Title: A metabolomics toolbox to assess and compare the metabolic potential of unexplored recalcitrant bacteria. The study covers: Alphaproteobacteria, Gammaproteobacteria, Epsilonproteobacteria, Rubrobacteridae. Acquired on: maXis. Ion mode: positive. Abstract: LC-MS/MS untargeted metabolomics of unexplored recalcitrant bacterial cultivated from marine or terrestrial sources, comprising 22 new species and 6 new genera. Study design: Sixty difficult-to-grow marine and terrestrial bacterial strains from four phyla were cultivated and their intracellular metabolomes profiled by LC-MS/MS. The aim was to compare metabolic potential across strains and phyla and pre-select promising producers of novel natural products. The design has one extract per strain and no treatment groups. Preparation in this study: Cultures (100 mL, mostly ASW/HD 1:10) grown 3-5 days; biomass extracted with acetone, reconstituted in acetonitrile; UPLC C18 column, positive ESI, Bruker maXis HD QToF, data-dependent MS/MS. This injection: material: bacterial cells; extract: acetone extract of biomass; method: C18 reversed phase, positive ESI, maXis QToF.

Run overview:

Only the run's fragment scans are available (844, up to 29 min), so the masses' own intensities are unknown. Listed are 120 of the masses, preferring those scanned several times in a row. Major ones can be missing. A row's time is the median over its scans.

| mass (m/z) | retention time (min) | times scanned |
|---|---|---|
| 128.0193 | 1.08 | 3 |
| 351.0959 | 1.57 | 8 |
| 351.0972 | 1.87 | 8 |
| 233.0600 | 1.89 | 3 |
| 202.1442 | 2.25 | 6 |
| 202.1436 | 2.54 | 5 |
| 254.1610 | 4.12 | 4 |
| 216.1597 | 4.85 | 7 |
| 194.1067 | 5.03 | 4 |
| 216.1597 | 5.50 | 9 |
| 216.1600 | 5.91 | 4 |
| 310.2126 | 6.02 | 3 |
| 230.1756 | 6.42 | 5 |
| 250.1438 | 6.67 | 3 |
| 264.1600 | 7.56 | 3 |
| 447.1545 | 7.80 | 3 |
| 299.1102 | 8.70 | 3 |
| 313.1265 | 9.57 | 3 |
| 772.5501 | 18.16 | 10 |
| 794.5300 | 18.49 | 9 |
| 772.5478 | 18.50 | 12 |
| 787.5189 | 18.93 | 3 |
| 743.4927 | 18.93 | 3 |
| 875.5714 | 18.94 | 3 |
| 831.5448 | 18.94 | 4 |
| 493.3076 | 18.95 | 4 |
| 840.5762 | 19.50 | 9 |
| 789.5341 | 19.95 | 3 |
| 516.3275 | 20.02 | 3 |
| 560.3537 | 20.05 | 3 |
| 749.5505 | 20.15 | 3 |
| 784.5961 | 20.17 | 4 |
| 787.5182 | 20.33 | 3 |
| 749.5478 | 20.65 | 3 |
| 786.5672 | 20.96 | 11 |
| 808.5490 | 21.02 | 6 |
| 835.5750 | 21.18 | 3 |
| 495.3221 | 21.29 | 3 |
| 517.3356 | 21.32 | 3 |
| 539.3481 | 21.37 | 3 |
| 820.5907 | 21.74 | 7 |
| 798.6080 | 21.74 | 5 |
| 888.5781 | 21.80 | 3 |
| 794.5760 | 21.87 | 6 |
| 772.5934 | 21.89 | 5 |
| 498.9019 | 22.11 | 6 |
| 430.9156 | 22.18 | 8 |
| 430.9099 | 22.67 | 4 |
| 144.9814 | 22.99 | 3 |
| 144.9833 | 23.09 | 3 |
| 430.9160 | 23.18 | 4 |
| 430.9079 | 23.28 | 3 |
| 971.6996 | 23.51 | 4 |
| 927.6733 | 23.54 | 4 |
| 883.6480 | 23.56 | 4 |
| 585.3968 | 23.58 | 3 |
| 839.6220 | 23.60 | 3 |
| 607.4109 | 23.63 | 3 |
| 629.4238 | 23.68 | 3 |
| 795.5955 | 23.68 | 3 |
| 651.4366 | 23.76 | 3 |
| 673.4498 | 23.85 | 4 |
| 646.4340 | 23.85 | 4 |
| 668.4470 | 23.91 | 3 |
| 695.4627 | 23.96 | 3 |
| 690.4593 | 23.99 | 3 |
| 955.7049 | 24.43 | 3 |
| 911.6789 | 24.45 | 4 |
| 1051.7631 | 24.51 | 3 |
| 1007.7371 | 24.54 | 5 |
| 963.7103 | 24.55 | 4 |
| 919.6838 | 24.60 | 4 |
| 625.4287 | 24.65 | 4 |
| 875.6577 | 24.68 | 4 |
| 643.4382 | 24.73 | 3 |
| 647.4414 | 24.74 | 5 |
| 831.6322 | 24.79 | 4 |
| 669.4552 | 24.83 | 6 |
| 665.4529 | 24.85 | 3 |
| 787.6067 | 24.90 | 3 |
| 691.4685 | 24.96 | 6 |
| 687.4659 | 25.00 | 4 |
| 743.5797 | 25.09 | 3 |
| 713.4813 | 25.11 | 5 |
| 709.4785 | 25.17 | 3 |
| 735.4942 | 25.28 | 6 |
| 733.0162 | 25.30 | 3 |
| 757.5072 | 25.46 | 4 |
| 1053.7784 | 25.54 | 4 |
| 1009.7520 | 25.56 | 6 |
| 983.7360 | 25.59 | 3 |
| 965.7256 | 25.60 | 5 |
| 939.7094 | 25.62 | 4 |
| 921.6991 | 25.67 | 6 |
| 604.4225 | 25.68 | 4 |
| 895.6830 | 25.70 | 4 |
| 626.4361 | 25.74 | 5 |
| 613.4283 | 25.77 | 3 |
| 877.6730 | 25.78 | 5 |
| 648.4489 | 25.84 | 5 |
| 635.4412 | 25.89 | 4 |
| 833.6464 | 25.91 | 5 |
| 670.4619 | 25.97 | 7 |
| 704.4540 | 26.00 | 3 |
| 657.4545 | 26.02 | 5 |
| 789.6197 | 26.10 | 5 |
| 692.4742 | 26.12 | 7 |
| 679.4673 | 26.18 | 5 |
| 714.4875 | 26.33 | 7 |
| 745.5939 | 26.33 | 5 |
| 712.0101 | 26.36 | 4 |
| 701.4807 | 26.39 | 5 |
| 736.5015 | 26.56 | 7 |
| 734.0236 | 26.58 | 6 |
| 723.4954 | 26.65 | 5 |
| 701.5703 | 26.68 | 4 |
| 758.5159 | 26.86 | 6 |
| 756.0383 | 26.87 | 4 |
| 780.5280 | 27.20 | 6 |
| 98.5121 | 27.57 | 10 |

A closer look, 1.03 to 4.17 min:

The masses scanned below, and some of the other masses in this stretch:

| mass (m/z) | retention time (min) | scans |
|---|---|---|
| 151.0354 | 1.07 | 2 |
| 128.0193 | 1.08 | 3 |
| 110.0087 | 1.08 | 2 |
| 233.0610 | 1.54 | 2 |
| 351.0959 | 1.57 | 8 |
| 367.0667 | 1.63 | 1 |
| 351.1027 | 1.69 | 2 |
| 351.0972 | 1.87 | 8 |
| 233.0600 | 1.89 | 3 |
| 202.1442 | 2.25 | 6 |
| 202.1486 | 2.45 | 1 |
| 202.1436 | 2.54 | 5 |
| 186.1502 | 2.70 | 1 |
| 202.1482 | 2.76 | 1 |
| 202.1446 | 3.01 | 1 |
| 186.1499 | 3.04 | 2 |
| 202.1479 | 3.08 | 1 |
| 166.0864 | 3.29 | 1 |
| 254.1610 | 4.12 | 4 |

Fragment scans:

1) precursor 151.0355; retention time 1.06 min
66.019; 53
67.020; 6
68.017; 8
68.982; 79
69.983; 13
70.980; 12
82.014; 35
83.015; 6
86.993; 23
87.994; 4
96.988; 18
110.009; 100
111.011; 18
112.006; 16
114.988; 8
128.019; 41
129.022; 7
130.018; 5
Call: Reads as magnesium adduct ion (MgC5H7N2O2+).

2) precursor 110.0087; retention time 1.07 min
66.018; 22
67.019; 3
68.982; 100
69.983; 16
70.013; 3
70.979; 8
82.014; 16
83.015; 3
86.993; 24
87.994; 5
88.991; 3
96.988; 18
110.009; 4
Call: Reads as magnesium adduct ion (MgC3H4NO2+).

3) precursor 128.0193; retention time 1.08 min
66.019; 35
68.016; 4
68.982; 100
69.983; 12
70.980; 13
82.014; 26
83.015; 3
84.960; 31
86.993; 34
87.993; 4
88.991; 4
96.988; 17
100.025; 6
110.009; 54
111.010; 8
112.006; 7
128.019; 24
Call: Reads as magnesium adduct ion (MgC3H6NO3+).

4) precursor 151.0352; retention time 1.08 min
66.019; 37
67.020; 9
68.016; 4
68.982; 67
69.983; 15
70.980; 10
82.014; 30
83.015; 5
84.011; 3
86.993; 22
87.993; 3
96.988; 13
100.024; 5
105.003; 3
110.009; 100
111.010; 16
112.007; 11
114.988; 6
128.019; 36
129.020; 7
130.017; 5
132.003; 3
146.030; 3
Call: Reads as magnesium adduct ion (MgC5H7N2O2+).

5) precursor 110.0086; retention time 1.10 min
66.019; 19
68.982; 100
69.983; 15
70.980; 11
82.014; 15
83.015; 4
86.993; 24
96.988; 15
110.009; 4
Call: Reads as magnesium adduct ion (MgC3H4NO2+).

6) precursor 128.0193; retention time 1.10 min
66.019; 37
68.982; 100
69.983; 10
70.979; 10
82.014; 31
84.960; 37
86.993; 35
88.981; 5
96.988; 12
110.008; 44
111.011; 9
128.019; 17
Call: Reads as magnesium adduct ion (MgC3H6NO3+).

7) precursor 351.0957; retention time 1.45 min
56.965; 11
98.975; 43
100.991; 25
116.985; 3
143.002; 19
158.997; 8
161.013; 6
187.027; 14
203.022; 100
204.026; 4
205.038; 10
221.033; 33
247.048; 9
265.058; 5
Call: Reads as calcium adduct ion (CaC12H23O9+).

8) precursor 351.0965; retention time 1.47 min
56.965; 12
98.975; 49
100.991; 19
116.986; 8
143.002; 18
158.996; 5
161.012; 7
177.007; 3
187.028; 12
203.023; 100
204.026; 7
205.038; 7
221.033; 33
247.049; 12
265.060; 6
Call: Reads as calcium adduct ion (CaC12H23O9+).

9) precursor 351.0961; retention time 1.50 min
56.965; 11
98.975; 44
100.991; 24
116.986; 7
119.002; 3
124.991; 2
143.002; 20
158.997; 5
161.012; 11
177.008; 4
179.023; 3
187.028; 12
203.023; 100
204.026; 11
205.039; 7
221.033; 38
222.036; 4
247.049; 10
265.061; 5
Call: Reads as calcium adduct ion (CaC12H23O9+).

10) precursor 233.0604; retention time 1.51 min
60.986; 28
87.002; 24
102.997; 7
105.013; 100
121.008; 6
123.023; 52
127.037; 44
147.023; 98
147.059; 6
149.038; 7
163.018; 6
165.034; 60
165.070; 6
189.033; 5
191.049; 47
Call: Neutral losses: C2H2O to 191.049, C6H10O4 to 87.002. No formula scored well. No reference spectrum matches.

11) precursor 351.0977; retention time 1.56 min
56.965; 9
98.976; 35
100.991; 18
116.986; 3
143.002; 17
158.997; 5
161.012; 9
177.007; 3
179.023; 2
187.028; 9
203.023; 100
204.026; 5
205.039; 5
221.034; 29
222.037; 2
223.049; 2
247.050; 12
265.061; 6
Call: Reads as calcium adduct ion (CaC12H23O9+).

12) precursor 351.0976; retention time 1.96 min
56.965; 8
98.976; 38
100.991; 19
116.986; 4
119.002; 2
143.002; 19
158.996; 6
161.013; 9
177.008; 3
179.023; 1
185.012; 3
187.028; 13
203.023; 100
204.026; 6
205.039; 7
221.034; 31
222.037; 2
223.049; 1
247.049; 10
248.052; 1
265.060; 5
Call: Reads as calcium adduct ion (CaC12H23O9+).

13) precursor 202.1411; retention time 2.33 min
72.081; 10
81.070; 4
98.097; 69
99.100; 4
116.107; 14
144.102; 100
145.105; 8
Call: No formula scored well. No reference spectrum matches.

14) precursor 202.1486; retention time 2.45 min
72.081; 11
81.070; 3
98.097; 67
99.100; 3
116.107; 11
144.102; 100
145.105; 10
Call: No formula scored well. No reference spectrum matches.

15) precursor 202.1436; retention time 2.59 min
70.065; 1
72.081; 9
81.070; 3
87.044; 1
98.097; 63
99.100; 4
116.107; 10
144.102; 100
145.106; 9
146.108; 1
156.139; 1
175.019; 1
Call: Likely CC(=O)CC(C)NC(C(=O)O)C(C)C (C10H19NO3, [M+H]+). Class: Carboxylic acids and derivatives.
Possible structures for C10H19NO3 [M+H]+ (probability): CC(=O)CC(C)NC(C(=O)O)C(C)C 0.72 | other 0.28
Peak formulas, by exact mass: 144.102 = C7H14NO2+ (*C(C)NC(C(=O)O)C(C)C) | 116.107 = C6H14NO+ loss of C4H6O2 | 98.097 = C6H12N+ loss of C4H8O3 | 72.081 = C4H10N+ valine immonium

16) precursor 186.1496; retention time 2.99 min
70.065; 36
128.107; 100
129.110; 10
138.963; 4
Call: Ion C10H20NO2+, likely [M+H]+ of C10H19NO2; structure open.
Peak formulas, by exact mass: 128.107 = C7H14NO+ loss of C3H6O | 70.065 = C4H8N+ loss of C6H12O2

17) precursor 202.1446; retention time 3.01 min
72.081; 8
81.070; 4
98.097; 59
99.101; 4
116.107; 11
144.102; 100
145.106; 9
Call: Likely CC(=O)CC(C)NC(C(=O)O)C(C)C (C10H19NO3, [M+H]+). Class: Carboxylic acids and derivatives.
Possible structures for C10H19NO3 [M+H]+ (probability): CC(=O)CC(C)NC(C(=O)O)C(C)C 0.72 | other 0.28
Peak formulas, by exact mass: 144.102 = C7H14NO2+ (*C(C)NC(C(=O)O)C(C)C) | 116.107 = C6H14NO+ loss of C4H6O2 | 98.097 = C6H12N+ loss of C4H8O3 | 72.081 = C4H10N+ valine immonium

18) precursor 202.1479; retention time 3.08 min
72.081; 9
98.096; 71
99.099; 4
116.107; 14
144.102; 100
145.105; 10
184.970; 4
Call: No formula scored well. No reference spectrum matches.

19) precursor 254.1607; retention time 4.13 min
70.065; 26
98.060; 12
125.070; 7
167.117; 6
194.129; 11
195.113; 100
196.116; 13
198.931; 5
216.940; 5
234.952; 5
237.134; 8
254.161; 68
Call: [M+H]+ of C11H19N5O2; a weak lead is Verpacamide A, NC(N)=NCCCC1NC(=O)C2CCCN2C1=O or something close to it.
Peak formulas, by exact mass: 254.161 = C11H20N5O2+ precursor | 237.134 = C11H17N4O2+ loss of NH3 | 195.113 = C10H15N2O2+ loss of CH5N3 | 194.129 = C10H16N3O+ loss of CH4N2O | 167.117 = C9H15N2O+ loss of C2H5N3O | 98.060 = C5H8NO+ loss of C6H12N4O | 70.065 = C4H8N+ loss of C7H12N4O2

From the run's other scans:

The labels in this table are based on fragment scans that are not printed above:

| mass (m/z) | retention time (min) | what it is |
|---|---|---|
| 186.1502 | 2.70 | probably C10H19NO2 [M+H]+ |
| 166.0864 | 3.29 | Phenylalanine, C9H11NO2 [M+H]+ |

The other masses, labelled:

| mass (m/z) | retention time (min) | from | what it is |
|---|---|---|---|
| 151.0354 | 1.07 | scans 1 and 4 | probably a magnesium adduct ion |
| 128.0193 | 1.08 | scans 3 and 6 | probably a magnesium adduct ion |
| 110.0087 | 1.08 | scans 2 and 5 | probably a magnesium adduct ion |
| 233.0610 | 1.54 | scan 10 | unlabelled |
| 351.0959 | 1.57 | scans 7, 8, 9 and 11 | probably a calcium adduct ion |
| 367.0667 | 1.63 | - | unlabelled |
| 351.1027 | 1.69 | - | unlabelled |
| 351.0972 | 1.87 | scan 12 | probably a calcium adduct ion |
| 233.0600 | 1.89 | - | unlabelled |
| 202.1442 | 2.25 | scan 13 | unlabelled |
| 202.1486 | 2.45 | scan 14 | unlabelled |
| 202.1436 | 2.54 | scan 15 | likely CC(=O)CC(C)NC(C(=O)O)C(C)C, C10H19NO3 [M+H]+ |
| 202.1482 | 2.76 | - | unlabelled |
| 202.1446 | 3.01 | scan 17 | likely CC(=O)CC(C)NC(C(=O)O)C(C)C, C10H19NO3 [M+H]+ |
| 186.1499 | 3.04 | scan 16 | probably C10H19NO2 [M+H]+ |
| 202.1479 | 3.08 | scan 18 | unlabelled |
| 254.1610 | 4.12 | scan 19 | tentatively Verpacamide A or an isomer, C11H19N5O2 [M+H]+ |